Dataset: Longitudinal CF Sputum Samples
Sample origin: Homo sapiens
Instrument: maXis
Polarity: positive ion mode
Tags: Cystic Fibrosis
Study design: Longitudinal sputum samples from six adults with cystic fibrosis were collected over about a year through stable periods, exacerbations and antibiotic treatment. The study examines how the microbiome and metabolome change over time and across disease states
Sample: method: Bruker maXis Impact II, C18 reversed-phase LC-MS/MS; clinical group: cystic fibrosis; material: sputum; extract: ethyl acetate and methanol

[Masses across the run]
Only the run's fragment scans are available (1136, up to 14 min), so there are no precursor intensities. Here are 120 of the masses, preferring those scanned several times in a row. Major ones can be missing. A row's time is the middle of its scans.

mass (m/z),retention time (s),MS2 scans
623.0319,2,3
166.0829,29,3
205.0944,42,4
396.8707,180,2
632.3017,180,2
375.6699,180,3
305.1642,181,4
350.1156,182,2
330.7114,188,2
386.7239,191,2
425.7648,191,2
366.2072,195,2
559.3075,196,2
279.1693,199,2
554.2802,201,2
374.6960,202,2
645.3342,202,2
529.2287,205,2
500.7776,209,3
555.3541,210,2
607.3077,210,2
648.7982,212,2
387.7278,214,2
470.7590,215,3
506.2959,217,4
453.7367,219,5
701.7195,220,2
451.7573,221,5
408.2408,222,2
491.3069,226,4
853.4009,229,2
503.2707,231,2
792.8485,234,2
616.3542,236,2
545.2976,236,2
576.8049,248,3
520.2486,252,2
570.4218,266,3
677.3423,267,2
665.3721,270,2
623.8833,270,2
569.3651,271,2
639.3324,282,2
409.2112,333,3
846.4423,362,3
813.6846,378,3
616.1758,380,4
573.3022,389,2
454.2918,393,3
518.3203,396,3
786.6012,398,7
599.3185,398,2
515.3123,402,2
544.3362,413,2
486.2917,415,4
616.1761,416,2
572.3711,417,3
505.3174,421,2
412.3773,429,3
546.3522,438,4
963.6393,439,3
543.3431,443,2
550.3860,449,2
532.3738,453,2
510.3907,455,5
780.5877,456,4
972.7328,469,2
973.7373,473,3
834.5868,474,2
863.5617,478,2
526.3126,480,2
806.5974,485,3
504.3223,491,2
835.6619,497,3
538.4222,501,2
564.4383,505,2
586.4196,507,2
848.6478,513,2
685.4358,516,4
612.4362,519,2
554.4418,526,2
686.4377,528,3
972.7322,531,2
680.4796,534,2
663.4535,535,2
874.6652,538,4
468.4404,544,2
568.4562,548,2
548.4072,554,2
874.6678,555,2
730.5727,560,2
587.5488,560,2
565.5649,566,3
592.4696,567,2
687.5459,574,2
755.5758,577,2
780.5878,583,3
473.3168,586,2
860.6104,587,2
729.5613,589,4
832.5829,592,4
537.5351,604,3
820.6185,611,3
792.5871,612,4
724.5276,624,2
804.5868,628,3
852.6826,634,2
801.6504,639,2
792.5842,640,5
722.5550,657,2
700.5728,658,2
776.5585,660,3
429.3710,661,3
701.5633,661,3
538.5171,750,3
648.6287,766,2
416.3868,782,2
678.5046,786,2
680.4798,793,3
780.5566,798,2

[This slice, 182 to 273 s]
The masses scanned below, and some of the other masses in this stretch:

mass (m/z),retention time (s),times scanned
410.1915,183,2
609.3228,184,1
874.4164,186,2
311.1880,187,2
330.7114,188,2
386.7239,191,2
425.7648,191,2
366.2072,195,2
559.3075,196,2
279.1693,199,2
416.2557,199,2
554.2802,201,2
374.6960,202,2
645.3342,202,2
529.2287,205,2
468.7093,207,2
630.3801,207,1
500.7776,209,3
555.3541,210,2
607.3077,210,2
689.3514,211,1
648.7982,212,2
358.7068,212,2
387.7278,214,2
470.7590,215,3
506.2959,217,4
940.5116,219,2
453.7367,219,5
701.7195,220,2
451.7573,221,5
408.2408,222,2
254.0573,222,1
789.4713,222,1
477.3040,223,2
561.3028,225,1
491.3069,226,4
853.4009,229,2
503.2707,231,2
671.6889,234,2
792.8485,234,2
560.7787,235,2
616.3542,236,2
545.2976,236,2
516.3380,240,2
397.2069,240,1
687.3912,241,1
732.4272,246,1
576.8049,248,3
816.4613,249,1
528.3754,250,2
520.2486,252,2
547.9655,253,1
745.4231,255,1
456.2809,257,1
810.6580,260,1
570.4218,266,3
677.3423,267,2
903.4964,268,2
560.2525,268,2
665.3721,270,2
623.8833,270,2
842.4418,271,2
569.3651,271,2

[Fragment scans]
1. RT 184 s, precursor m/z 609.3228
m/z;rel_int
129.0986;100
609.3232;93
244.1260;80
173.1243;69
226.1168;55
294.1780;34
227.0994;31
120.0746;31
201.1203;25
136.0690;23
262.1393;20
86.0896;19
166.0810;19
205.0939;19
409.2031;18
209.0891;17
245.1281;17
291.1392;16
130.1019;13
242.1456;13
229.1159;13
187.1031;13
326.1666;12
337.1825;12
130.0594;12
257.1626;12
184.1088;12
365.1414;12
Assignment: C28H45N6O9+; most likely C28H44N6O9 as [M+H]+. No structure assigned. A better scan would help confirm this.
Candidates for C28H44N6O9 [M+H]+, with the chance of each: CC(C)CC(NC(=O)C(N)CO)C(=O)NC(CC(=O)O)C(=O)NC(CCCCN)C(=O)NC(Cc1ccccc1)C(=O)O (in silico) (6%) | CCC(C)C(NC(=O)C(N)CO)C(=O)NC(CC(=O)O)C(=O)NC(CCCCN)C(=O)NC(Cc1ccccc1)C(=O)O (in silico) (5%) | other (89%)

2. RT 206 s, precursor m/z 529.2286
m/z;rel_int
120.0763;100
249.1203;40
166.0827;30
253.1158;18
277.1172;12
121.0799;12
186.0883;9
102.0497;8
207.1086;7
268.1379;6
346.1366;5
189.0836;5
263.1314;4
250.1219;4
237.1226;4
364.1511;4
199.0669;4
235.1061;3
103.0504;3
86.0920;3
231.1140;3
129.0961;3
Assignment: Assigned ions: 277.1172 C14H17N2O4+, 166.0827 C4H12N3O4+, 120.0763 C3H10N3O2+. C26H33N4O8+; most likely C26H32N4O8 as [M+H]+. No structure assigned. Likely class: Polypeptides.
Candidates for C26H32N4O8 [M+H]+, with the chance of each: NC(Cc1ccccc1)C(=O)NC(CCC(=O)O)C(=O)NC(CO)C(=O)NC(Cc1ccccc1)C(=O)O (in silico) (22%) | other (78%)

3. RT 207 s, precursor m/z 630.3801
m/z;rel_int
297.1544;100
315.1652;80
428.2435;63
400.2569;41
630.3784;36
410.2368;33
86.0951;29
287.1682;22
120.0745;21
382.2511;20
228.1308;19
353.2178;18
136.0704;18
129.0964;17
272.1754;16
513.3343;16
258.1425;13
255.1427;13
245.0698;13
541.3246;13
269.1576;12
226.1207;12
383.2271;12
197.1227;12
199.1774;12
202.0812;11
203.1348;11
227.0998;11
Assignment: Peaks explained: 400.2569 C18H34N5O5+, 382.2511 C16H36N3O7+, 228.1308 C5H18N5O5+, 86.0951 C5H12N+. C28H52N7O9+; most likely C28H51N7O9 as [M+H]+. No structure assigned.

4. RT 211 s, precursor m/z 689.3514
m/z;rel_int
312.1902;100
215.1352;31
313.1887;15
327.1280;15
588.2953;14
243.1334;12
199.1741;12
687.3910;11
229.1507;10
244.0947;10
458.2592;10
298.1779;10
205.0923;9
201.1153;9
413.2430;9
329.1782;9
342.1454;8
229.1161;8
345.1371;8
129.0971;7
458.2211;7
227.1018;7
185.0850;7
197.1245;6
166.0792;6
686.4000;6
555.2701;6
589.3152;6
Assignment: C33H49N6O10+; most likely C33H48N6O10 as [M+H]+. No structure assigned. A better scan would help confirm this.
Candidates for C33H48N6O10 [M+H]+, with the chance of each: CC(C)C(NC(=O)C1CCCN1C(=O)C1CCCN1C(=O)C(NC(=O)C(Cc1ccccc1)NC(=O)C(N)CCC(=O)O)C(C)O)C(=O)O (in silico) (17%) | other (83%)

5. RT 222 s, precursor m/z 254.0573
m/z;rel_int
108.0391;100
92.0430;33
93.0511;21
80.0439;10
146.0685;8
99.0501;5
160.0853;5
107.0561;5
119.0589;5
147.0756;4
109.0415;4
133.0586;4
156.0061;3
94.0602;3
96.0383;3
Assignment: C10H12N3O3S+; most likely C10H11N3O3S as [M+H]+. No structure assigned.

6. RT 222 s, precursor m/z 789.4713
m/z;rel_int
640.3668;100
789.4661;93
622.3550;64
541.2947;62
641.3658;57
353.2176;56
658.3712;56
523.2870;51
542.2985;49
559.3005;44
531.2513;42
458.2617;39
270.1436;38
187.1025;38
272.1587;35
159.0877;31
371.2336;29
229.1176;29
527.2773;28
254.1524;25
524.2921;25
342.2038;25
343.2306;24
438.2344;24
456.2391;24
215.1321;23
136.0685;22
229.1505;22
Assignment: Fragment formulas: 658.3712 C29H52N7O10+, 254.1524 C17H20NO+, 159.0877 C5H11N4O2+. Ion formula probably C35H65N8O12+.
Candidates for C35H64N8O12 [M+H]+, with the chance of each: CC(C)CC(N)C(=O)NC(C)C(=O)NC(CO)C(=O)NC(C(=O)NC(CO)C(=O)NC(C(=O)NC(C(=O)NC(CC(C)C)C(=O)O)C(C)C)C(C)O)C(C)C (21%) | other (79%)

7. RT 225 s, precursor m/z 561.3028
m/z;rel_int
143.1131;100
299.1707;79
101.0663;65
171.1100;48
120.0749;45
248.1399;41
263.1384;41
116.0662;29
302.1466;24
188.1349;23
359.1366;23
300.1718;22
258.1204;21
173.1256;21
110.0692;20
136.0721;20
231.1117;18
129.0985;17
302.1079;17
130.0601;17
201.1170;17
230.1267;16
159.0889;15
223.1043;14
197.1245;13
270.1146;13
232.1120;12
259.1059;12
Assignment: Ion formula probably C27H41N6O7+. This spectrum alone may not be enough to confirm it.
Candidates for C27H40N6O7 [M+H]+, with the chance of each: CC(C)CC(NC(=O)CN)C(=O)NC(CCC(N)=O)C(=O)NC(Cc1ccccc1)C(=O)N1CCCC1C(=O)O (in silico) (7%) | CCC(C)C(NC(=O)CN)C(=O)NC(CCC(N)=O)C(=O)NC(Cc1ccccc1)C(=O)N1CCCC1C(=O)O (in silico) (3%) | other (90%)

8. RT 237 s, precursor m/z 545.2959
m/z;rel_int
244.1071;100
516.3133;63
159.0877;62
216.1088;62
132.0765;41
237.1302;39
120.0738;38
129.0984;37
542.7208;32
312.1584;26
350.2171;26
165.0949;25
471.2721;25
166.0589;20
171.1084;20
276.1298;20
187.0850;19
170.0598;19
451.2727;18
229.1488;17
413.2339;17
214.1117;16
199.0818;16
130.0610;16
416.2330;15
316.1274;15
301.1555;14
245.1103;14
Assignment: Ion formula probably C28H41N4O7+. This ion alone may not settle the call.

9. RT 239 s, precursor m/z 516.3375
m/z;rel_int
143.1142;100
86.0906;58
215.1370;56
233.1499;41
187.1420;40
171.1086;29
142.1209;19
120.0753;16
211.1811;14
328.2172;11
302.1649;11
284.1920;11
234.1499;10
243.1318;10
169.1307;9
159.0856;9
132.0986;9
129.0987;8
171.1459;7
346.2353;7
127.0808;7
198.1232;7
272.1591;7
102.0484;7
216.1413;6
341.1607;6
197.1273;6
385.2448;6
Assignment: Assigned product ions: 233.1499 C10H21N2O4+, 211.1811 C12H23N2O+, 120.0753 C3H10N3O2+. C24H46N5O7+; most likely C24H45N5O7 as [M+H]+. No structure assigned. Likely class: Carboxylic acids and derivatives.

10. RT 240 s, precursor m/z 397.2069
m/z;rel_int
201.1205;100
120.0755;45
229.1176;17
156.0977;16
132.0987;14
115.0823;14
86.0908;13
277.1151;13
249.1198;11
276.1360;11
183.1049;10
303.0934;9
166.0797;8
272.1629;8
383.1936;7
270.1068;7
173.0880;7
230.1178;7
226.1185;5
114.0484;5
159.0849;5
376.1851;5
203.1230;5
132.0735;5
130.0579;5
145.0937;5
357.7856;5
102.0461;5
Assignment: Ion formula probably C18H29N4O6+. A better scan would help confirm this. Some main peaks are unassigned, so the spectrum may be mixed.

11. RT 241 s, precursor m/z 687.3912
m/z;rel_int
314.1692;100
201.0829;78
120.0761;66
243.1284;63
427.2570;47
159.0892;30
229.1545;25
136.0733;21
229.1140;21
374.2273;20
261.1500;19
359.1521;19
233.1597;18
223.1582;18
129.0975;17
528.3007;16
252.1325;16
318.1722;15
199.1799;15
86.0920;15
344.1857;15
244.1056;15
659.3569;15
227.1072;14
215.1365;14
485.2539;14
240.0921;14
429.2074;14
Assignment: Losses from the precursor: C2H4 to 659.3569. C31H55N6O11+; most likely C31H54N6O11 as [M+H]+. No structure assigned. A better scan would help confirm this.

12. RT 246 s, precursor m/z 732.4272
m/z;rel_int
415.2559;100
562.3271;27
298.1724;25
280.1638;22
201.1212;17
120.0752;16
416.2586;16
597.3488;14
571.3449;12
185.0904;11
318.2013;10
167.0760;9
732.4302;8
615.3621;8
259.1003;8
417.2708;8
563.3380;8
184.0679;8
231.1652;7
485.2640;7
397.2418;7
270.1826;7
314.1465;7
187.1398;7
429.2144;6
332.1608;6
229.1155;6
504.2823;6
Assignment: C36H58N7O9+; most likely C36H57N7O9 as [M+H]+. No structure assigned. A better scan would help confirm this.

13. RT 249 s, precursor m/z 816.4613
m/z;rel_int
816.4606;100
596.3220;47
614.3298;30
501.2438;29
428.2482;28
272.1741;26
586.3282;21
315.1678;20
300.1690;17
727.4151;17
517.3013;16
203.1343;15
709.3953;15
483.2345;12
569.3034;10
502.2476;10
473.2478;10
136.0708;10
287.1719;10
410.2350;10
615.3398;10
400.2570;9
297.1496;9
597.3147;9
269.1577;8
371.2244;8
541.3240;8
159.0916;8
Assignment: Assigned ions: 727.4151 C36H55N8O8+, 272.1741 C16H22N3O+, 159.0916 C10H11N2+, 136.0708 C3H10N3O3+. Ion formula probably C39H62N9O10+.

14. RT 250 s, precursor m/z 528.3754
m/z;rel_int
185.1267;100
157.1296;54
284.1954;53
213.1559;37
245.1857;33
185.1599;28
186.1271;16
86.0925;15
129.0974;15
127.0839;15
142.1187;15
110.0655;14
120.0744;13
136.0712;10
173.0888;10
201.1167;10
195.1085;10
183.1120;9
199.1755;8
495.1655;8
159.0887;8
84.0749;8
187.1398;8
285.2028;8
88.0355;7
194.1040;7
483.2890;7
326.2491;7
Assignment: Ion formula probably C26H50N5O6+. A better scan would help confirm this.

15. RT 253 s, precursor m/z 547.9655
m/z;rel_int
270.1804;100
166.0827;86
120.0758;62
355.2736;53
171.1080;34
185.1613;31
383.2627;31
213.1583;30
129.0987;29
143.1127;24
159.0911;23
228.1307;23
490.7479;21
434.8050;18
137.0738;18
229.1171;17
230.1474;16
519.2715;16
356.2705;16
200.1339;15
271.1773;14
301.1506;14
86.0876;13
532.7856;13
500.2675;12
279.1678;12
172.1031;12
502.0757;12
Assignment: Unknown.

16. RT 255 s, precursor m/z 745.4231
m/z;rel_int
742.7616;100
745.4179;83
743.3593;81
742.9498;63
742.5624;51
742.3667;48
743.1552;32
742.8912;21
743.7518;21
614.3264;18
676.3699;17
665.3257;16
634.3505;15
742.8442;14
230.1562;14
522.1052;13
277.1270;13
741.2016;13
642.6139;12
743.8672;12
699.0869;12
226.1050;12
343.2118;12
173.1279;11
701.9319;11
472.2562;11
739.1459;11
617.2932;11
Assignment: The ion is C36H57N8O9+. A better scan would help confirm this. Some main peaks are unassigned, so the spectrum may be mixed.

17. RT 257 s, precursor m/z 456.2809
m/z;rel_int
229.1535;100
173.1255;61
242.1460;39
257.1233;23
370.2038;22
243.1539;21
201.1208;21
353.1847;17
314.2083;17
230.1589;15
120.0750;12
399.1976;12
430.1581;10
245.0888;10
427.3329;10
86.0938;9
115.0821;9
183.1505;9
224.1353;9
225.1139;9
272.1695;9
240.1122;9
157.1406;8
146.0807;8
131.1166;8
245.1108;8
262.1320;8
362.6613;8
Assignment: Ion formula probably C21H38N5O6+. This spectrum alone may not be enough to confirm it.

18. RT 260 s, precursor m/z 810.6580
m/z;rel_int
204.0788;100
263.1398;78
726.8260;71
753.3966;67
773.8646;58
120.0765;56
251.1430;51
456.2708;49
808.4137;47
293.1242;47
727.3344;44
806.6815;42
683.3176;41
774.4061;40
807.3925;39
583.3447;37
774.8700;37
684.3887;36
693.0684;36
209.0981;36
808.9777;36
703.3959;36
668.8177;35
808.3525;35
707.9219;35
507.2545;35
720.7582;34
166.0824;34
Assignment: Peaks explained: 251.1430 C18H19O+, 204.0788 C15H10N+. Ion formula probably C51H88NO6+. Some main peaks are unassigned, so the spectrum may be mixed.

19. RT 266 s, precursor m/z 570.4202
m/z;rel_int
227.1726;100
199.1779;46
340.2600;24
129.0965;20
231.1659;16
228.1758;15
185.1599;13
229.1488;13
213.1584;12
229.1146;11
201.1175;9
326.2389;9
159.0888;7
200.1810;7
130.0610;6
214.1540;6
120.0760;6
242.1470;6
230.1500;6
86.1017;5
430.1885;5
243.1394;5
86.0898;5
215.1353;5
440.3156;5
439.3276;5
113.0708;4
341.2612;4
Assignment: Ion formula probably C29H56N5O6+. A better scan would help confirm this.
Candidates for C29H55N5O6 [M+H]+, with the chance of each: CC(C)CC(N)C(=O)NC(C(=O)NC(CC(C)C)C(=O)NC(CC(C)C)C(=O)NC(CC(C)C)C(=O)O)C(C)C (9%) | CCC(C)C(N)C(=O)NC(C(=O)NC(C(=O)NC(C(=O)NC(C(=O)O)C(C)C)C(C)CC)C(C)CC)C(C)CC (5%) | CCC(C)C(N)C(=O)NC(C(=O)NC(C(=O)NC(C(=O)NC(C(=O)O)C(C)CC)C(C)CC)C(C)CC)C(C)C (4%) | CCC(C)C(NC(=O)C(N)CC(C)C)C(=O)NC(C(=O)NC(C(=O)NC(C(=O)O)C(C)C)C(C)CC)C(C)CC (in silico) (3%) | other (79%)

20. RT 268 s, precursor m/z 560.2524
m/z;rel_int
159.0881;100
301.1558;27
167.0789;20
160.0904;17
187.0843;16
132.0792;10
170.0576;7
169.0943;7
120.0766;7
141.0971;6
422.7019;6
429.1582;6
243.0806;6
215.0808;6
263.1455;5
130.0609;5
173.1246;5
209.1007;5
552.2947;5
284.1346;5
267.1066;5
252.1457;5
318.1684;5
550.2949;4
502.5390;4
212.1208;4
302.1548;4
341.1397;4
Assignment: C27H38N5O6S+; most likely C27H37N5O6S as [M+H]+. No structure assigned. A better scan would help confirm this.

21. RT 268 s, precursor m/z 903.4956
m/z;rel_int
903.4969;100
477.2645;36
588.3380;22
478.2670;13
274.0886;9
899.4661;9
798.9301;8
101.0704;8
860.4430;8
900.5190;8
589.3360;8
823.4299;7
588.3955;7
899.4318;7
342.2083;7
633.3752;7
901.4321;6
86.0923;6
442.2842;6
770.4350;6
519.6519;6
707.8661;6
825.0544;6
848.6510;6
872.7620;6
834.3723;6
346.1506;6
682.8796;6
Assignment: Fragments with one fitting formula: 101.0704 C4H9N2O+.

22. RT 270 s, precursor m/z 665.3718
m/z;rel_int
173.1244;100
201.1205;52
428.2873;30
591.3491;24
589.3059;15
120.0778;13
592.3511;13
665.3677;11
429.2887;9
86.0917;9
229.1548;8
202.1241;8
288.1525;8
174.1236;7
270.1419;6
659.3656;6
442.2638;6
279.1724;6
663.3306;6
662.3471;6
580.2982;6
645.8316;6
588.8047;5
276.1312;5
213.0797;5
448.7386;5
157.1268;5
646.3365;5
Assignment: Assigned product ions: 592.3511 C36H43FN7+, 288.1525 C16H19FN3O+, 229.1548 C9H18FN6+, 120.0778 C3H10N3O2+. Best formula C38H45FN8O2 as [M+H]+; not identified further.

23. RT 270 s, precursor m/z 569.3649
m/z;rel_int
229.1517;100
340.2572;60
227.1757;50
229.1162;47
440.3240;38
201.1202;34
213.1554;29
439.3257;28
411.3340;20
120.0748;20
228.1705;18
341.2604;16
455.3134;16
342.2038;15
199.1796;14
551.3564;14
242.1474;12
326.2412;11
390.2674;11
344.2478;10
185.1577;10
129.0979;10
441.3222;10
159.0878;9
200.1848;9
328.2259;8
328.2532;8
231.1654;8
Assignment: Losses from the precursor: H2O to 551.3564, C5H7NO3 to 440.3240. Ion formula probably C27H49N6O7+. A better scan would help confirm this.

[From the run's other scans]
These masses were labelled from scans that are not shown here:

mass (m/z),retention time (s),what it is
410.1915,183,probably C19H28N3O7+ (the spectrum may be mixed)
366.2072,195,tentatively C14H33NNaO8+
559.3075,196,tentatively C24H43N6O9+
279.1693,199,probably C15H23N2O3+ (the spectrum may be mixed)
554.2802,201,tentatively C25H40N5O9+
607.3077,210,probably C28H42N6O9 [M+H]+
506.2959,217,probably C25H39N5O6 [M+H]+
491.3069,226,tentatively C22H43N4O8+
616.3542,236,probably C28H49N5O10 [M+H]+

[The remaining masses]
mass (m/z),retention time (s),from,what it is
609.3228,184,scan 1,probably C28H44N6O9 [M+H]+
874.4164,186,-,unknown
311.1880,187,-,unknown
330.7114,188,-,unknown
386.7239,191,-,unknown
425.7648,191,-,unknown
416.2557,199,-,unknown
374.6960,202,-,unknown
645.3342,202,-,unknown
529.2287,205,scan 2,probably C26H32N4O8 [M+H]+
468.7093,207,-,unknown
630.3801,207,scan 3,probably C28H51N7O9 [M+H]+
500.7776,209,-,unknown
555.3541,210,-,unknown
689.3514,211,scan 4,probably C33H48N6O10 [M+H]+
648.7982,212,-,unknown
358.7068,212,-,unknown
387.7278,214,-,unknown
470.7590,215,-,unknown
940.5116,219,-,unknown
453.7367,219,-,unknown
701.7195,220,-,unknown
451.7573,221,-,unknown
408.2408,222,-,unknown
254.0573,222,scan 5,probably C10H11N3O3S [M+H]+
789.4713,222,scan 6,tentatively C35H65N8O12+
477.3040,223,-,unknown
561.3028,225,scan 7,tentatively C27H41N6O7+
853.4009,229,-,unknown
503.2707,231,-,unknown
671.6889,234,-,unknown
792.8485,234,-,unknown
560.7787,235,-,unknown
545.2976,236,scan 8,tentatively C28H41N4O7+
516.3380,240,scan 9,probably C24H45N5O7 [M+H]+
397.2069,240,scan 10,tentatively C18H29N4O6+ (the spectrum may be mixed)
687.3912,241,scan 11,probably C31H54N6O11 [M+H]+
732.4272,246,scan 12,probably C36H57N7O9 [M+H]+
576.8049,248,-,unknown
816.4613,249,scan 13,tentatively C39H62N9O10+
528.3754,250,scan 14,tentatively C26H50N5O6+
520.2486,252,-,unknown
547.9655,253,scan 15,unknown
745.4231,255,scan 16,probably C36H57N8O9+ (the spectrum may be mixed)
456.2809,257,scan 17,tentatively C21H38N5O6+
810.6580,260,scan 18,tentatively C51H88NO6+ (the spectrum may be mixed)
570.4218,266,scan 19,tentatively C29H56N5O6+
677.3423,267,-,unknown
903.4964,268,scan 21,unknown
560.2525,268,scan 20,probably C27H37N5O6S [M+H]+
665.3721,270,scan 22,probably C38H45FN8O2 [M+H]+
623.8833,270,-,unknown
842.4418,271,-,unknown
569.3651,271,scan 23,tentatively C27H49N6O7+